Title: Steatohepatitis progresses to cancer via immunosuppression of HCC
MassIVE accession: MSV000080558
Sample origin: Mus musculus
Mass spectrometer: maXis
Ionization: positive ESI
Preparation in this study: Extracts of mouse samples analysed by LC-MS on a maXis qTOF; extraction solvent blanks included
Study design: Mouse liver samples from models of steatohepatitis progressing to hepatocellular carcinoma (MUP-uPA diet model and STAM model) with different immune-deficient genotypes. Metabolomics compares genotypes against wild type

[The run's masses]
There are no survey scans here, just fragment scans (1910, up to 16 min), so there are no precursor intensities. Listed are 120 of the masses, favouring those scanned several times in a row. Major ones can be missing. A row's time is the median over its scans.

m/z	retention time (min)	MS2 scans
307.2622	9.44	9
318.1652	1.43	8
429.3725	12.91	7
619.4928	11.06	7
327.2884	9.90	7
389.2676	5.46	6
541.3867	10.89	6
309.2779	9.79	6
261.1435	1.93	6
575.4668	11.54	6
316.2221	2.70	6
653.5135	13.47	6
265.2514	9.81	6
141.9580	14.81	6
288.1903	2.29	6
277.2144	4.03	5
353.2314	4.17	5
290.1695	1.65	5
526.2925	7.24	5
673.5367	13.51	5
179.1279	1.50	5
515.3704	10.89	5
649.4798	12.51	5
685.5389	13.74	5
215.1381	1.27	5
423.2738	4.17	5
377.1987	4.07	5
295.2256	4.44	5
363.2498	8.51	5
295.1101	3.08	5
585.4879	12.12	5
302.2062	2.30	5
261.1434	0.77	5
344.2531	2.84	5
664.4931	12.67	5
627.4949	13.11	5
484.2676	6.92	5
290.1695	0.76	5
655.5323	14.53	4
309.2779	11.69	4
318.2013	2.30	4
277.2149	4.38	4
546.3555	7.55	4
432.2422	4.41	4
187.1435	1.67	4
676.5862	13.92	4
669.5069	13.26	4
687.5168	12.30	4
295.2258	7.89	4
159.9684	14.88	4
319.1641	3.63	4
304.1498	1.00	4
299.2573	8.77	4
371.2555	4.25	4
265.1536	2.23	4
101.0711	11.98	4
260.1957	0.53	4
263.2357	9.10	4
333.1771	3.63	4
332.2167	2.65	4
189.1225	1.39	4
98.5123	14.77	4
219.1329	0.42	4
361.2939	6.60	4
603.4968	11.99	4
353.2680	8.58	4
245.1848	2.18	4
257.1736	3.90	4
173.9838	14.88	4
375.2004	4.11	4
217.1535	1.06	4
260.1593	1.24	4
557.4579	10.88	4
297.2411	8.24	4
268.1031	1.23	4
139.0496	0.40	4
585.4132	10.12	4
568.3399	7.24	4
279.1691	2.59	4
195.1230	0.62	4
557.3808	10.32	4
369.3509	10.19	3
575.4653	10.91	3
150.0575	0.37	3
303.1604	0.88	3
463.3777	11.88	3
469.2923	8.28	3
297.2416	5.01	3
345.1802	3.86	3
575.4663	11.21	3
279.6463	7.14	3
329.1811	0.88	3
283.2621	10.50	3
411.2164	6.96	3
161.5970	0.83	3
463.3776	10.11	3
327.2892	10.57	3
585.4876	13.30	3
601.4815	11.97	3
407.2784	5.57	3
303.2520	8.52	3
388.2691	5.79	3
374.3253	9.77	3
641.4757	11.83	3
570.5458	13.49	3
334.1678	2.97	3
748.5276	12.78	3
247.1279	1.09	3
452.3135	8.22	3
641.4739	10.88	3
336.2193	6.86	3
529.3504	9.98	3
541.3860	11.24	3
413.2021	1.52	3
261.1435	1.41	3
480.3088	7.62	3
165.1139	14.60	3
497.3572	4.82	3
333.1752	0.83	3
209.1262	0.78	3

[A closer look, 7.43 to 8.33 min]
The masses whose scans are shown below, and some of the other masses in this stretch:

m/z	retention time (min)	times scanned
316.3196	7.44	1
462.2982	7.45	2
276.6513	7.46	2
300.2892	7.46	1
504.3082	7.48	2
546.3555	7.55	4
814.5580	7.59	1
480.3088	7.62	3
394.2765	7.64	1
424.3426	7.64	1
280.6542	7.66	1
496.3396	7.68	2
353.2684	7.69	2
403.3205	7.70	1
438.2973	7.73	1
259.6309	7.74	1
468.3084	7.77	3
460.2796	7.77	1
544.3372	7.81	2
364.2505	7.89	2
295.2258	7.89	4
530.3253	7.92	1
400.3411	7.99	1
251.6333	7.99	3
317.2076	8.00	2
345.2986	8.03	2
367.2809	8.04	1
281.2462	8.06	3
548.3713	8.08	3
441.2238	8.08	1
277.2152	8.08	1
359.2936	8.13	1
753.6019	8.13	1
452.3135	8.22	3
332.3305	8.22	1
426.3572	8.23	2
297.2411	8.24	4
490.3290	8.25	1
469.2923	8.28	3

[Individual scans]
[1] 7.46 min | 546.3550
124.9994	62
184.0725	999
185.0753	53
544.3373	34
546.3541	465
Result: Ion C28H53NO7P+, likely [M+H]+ of C28H52NO7P; structure open. Class: Glycerophospholipids.
Annotated peaks:
546.3541 C28H53NO7P+ (precursor)
184.0725 C5H15NO4P+
124.9994 C2H6O4P+

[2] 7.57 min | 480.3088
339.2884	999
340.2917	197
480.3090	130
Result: [M+H]+ of LPE 18:1, C23H46NO7P (rule-based lipid annotation).
Annotated peaks:
480.3090 C23H47NO7P+ (precursor)
339.2884 C21H39O3+

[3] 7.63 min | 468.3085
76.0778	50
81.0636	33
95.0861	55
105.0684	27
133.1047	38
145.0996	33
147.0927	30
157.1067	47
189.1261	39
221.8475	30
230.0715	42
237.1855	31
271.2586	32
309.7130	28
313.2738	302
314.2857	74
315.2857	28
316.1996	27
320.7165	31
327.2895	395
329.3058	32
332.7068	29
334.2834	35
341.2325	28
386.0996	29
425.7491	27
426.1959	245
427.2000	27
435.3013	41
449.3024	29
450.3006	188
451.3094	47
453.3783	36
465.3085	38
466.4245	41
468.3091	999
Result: Level 3: LPE 17:0 | C22H46NO7P | [M+H]+.
Annotated peaks:
468.3091 C22H47NO7P+ (precursor)
329.3058 C20H41O3+
327.2895 C20H39O3+
313.2738 C19H37O3+
237.1855 C15H25O2+
189.1261 C13H17O+
145.0996 C11H13+
105.0684 C8H9+
95.0861 C7H11+

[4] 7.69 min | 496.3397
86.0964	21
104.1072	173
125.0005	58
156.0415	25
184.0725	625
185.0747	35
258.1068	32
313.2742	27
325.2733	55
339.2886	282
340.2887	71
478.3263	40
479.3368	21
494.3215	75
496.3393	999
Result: LPC 16:0, C24H50NO7P, [M+H]+; lysophosphatidylcholine by its class-specific fragments.
Annotated peaks:
496.3393 C24H51NO7P+ (precursor)
478.3263 C24H49NO6P+ (loss of H2O)
339.2886 C21H39O3+
325.2733 C20H37O3+
313.2742 C19H37O3+
184.0725 C5H15NO4P+
156.0415 C3H11NO4P+
125.0005 C2H6O4P+
104.1072 C5H14NO+

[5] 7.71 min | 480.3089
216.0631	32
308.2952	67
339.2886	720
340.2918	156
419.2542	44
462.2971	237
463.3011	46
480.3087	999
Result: lysophosphatidylethanolamine; LPE 18:1; C23H46NO7P; [M+H]+. The chain is known only by its carbons and double bonds.
Annotated peaks:
480.3087 C23H47NO7P+ (precursor)
462.2971 C23H45NO6P+ (loss of H2O)
419.2542 C21H40O6P+ (loss of C2H7NO)
339.2886 C21H39O3+
308.2952 C20H38NO+
216.0631 C5H15NO6P+

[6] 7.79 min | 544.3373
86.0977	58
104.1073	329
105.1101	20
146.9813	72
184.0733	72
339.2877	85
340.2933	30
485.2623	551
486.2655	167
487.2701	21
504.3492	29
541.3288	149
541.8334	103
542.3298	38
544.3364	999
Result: Ion C26H52NNaO7P+, likely [M+Na]+ of C26H52NO7P; structure open. Class: Glycerophospholipids.
Annotated peaks:
544.3364 C26H52NNaO7P+ (precursor)
485.2623 C23H43NaO7P+ (loss of C3H9N)
146.9813 C2H5NaO4P+
104.1073 C5H14NO+

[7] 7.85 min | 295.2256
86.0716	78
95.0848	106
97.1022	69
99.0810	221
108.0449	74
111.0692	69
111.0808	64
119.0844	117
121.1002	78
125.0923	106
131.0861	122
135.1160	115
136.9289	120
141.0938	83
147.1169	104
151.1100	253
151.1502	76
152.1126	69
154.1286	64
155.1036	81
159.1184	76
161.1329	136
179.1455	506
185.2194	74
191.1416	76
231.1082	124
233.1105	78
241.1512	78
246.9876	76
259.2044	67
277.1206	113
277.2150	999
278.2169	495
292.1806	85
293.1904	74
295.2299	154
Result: Ion formula C18H31O3+; adduct and structure open.
Annotated peaks:
277.2150 C18H29O2+ (loss of H2O)
259.2044 C18H27O+ (loss of 2 H2O)
191.1416 C13H19O+
161.1329 C12H17+
147.1169 C11H15+
135.1160 C10H15+
131.0861 C10H11+
121.1002 C9H13+
119.0844 C9H11+
111.0808 C7H11O+
99.0810 C6H11O+
95.0848 C7H11+

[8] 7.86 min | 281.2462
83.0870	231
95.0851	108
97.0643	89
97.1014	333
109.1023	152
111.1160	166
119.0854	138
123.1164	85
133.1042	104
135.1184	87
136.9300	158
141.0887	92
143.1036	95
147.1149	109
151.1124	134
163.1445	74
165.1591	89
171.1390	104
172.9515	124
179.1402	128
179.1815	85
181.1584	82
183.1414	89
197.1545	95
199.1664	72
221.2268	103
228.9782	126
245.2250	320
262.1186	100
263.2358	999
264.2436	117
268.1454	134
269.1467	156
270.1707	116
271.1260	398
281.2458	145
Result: Ion formula C18H33O2+; adduct and structure open.
Annotated peaks:
281.2458 C18H33O2+ (precursor)
263.2358 C18H31O+ (loss of H2O)
245.2250 C18H29+ (loss of 2 H2O)
221.2268 C16H29+ (loss of C2H4O2)
197.1545 C12H21O2+ (loss of C6H12)
181.1584 C12H21O+
151.1124 C10H15O+
123.1164 C9H15+
119.0854 C9H11+
111.1160 C8H15+
97.1014 C7H13+
97.0643 C6H9O+
95.0851 C7H11+

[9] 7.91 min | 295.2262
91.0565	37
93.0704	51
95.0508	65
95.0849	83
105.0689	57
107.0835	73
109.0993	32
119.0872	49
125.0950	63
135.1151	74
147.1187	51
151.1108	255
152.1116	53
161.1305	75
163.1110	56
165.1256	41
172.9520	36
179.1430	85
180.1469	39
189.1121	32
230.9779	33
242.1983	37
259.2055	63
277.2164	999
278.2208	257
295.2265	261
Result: Ion C18H31O3+, likely [M+H]+ of C18H30O3; structure open.
Annotated peaks:
295.2265 C18H31O3+ (precursor)
277.2164 C18H29O2+ (loss of H2O)
259.2055 C18H27O+ (loss of 2 H2O)
179.1430 C12H19O+
163.1110 C11H15O+
151.1108 C10H15O+
125.0950 C8H13O+
105.0689 C8H9+
95.0849 C7H11+
93.0704 C7H9+

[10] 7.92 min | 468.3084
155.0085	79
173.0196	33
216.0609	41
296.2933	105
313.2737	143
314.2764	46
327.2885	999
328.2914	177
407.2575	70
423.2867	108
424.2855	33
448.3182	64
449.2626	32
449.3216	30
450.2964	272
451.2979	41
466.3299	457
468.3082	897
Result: LPE 17:0, C22H46NO7P, [M+H]+; lysophosphatidylethanolamine by its class-specific fragments.
Annotated peaks:
468.3082 C22H47NO7P+ (precursor)
450.2964 C22H45NO6P+ (loss of H2O)
423.2867 C21H44O6P+ (loss of CH3NO)
407.2575 C20H40O6P+ (loss of C2H7NO)
327.2885 C20H39O3+
313.2737 C19H37O3+
296.2933 C19H38NO+
216.0609 C5H15NO6P+

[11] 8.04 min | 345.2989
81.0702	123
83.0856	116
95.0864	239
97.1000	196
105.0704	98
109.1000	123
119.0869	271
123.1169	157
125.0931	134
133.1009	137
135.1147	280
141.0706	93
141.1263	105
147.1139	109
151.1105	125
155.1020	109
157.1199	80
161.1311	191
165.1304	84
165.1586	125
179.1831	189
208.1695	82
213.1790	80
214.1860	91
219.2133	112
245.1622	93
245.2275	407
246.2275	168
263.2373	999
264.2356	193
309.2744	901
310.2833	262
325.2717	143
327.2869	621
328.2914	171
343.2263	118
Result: Ion C20H41O4+, likely [M+H]+ of C20H40O4; structure open.
Annotated peaks:
327.2869 C20H39O3+ (loss of H2O)
263.2373 C18H31O+
245.2275 C18H29+
161.1311 C12H17+
151.1105 C10H15O+
141.1263 C9H17O+
133.1009 C10H13+
123.1169 C9H15+
109.1000 C8H13+
105.0704 C8H9+
97.1000 C7H13+
95.0864 C7H11+
83.0856 C6H11+
81.0702 C6H9+

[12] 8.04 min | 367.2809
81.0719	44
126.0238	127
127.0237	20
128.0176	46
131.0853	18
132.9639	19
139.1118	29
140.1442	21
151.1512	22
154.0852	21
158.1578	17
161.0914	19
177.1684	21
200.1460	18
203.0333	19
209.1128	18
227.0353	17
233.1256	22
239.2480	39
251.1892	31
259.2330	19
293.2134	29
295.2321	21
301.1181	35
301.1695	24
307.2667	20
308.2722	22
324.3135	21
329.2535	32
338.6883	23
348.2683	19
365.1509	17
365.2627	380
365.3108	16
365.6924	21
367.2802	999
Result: Appears at about the same time as scan 11, and together they fit one molecule, C20H40O4, as [M+H]+ there and [M+Na]+ here. That would make the ion C20H40NaO4+.

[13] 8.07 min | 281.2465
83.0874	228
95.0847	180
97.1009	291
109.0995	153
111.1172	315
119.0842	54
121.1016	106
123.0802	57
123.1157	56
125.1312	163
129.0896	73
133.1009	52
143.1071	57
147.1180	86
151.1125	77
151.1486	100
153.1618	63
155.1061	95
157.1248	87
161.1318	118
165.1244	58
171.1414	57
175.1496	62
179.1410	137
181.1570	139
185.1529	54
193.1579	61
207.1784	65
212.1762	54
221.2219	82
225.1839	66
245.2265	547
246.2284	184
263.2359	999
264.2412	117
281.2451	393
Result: Ion formula C18H33O2+; adduct and structure open. Class: Fatty Acyls.
Annotated peaks:
281.2451 C18H33O2+ (precursor)
263.2359 C18H31O+ (loss of H2O)
245.2265 C18H29+ (loss of 2 H2O)
225.1839 C14H25O2+ (loss of C4H8)
193.1579 C13H21O+ (loss of C5H12O)
185.1529 C11H21O2+ (loss of C7H12)
181.1570 C12H21O+
155.1061 C9H15O2+
151.1486 C11H19+
151.1125 C10H15O+
143.1071 C8H15O2+
133.1009 C10H13+
129.0896 C7H13O2+
125.1312 C9H17+
123.1157 C9H15+
123.0802 C8H11O+
121.1016 C9H13+
119.0842 C9H11+
111.1172 C8H15+
97.1009 C7H13+
95.0847 C7H11+

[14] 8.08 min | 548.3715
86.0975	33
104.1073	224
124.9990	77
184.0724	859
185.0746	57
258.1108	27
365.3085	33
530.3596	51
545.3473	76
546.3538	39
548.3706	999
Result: Fragments are those of a lysophosphatidylcholine. Mass fits LPC 20:2, C28H54NO7P, as [M+H]+.
Annotated peaks:
548.3706 C28H55NO7P+ (precursor)
530.3596 C28H53NO6P+ (loss of H2O)
184.0724 C5H15NO4P+
124.9990 C2H6O4P+
104.1073 C5H14NO+

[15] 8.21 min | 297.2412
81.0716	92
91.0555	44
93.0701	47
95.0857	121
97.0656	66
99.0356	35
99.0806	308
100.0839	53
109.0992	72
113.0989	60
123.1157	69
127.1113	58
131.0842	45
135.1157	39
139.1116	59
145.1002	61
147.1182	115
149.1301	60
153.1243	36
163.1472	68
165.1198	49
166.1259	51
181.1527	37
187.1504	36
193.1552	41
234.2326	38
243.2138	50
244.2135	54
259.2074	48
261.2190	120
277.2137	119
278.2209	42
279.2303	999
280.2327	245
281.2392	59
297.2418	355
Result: Ion formula C18H33O3+; adduct and structure open.
Annotated peaks:
297.2418 C18H33O3+ (precursor)
279.2303 C18H31O2+ (loss of H2O)
261.2190 C18H29O+ (loss of 2 H2O)
163.1472 C12H19+
145.1002 C11H13+
139.1116 C9H15O+
131.0842 C10H11+
127.1113 C8H15O+
123.1157 C9H15+
99.0806 C6H11O+
97.0656 C6H9O+
95.0857 C7H11+
93.0701 C7H9+

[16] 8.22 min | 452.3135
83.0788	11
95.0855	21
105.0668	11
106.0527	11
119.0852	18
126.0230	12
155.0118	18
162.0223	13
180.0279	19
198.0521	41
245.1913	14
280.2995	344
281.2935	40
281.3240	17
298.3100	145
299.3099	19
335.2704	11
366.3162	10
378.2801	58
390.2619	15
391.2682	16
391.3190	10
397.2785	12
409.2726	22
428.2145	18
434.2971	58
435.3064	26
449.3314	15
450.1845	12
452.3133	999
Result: Tentative composition C22H47NO6P+.
Annotated peaks:
452.3133 C22H47NO6P+ (precursor)
409.2726 C20H42O6P+ (loss of C2H5N)
298.3100 C19H40NO+
280.2995 C19H38N+
198.0521 C5H13NO5P+
119.0852 C9H11+
95.0855 C7H11+

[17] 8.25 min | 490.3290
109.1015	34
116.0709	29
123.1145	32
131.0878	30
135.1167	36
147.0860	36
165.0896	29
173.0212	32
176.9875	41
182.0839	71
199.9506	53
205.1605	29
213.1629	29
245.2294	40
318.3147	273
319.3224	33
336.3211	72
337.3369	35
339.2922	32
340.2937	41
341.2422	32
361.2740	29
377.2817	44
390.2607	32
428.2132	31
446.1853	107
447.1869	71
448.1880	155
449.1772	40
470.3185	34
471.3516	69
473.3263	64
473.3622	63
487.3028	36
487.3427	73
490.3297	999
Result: Tentative composition C25H49NO6P+. A better scan would help confirm this.

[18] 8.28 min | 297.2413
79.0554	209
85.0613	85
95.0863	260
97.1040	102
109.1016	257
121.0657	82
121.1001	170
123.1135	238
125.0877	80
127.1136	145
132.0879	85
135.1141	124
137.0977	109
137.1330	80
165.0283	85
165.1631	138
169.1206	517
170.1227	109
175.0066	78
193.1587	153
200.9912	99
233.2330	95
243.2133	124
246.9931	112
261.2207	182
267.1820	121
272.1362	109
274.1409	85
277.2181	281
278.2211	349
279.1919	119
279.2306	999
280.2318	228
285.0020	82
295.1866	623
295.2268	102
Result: Ion formula C18H33O3+; adduct and structure open.
Annotated peaks:
279.2306 C18H31O2+ (loss of H2O)
278.2211 C18H30O2+•
261.2207 C18H29O+ (loss of 2 H2O)
193.1587 C13H21O+
169.1206 C10H17O2+
165.1631 C12H21+
137.1330 C10H17+
121.1001 C9H13+
121.0657 C8H9O+
109.1016 C8H13+
95.0863 C7H11+

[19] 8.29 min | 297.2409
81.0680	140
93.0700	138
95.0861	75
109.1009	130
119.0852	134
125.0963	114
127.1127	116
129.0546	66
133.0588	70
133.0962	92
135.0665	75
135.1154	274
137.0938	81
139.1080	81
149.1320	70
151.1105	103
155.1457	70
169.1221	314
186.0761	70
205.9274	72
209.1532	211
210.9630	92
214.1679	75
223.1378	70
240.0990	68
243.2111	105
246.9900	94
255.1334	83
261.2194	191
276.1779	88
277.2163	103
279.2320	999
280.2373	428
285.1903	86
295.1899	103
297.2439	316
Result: Ion formula C18H33O3+; adduct and structure open.
Annotated peaks:
297.2439 C18H33O3+ (precursor)
279.2320 C18H31O2+ (loss of H2O)
261.2194 C18H29O+ (loss of 2 H2O)
243.2111 C18H27+ (loss of 3 H2O)
209.1532 C13H21O2+ (loss of C5H12O)
169.1221 C10H17O2+
151.1105 C10H15O+
149.1320 C11H17+
135.1154 C10H15+
129.0546 C6H9O3+
125.0963 C8H13O+
119.0852 C9H11+
109.1009 C8H13+
95.0861 C7H11+
93.0700 C7H9+

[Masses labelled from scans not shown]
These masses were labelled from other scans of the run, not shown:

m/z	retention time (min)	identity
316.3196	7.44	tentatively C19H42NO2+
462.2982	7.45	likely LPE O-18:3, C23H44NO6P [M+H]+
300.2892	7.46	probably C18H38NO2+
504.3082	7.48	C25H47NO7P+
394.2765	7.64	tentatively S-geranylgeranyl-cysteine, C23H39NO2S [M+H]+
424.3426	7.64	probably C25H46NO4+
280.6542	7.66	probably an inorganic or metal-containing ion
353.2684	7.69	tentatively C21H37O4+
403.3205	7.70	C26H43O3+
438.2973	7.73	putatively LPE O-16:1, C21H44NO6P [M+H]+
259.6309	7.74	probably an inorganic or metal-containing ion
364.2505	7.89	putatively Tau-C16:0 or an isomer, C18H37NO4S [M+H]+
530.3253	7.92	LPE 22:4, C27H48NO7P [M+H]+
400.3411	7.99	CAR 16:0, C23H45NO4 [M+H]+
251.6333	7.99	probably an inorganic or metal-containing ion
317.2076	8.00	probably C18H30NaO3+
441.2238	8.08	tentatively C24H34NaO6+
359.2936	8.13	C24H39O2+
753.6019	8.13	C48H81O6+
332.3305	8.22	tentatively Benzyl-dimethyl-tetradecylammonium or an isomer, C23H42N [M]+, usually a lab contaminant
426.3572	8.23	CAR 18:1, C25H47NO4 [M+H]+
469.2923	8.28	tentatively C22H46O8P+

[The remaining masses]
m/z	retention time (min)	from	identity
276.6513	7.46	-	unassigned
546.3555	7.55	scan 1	probably C28H52NO7P [M+H]+
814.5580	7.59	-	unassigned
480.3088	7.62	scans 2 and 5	LPE 18:1, C23H46NO7P [M+H]+
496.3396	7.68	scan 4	LPC 16:0, C24H50NO7P [M+H]+
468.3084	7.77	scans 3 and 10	LPE 17:0, C22H46NO7P [M+H]+
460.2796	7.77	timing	probably [M+Na]+ of the molecule that gives 438.2973 (putatively LPE O-16:1)
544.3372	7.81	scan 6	probably C26H52NO7P [M+Na]+
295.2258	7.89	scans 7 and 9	probably C18H30O3 [M+H]+
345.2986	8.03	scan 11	probably C20H40O4 [M+H]+
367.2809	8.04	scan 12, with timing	probably [M+Na]+ of the molecule that gives 345.2986 (C20H40O4)
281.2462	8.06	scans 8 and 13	C18H33O2+
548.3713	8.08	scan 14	LPC 20:2, C28H54NO7P [M+H]+
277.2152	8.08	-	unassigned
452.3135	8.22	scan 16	tentatively C22H47NO6P+
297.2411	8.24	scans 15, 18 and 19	C18H33O3+
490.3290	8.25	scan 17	tentatively C25H49NO6P+

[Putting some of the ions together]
- At 7.73 min, 2 masses probably come from one molecule, putatively LPE O-16:1 (C21H44NO6P): 438.2973 [M+H]+ and 460.2796 [M+Na]+.
- At 8.03 min, 2 masses probably come from one molecule, C20H40O4: 345.2986 [M+H]+ and 367.2809 [M+Na]+.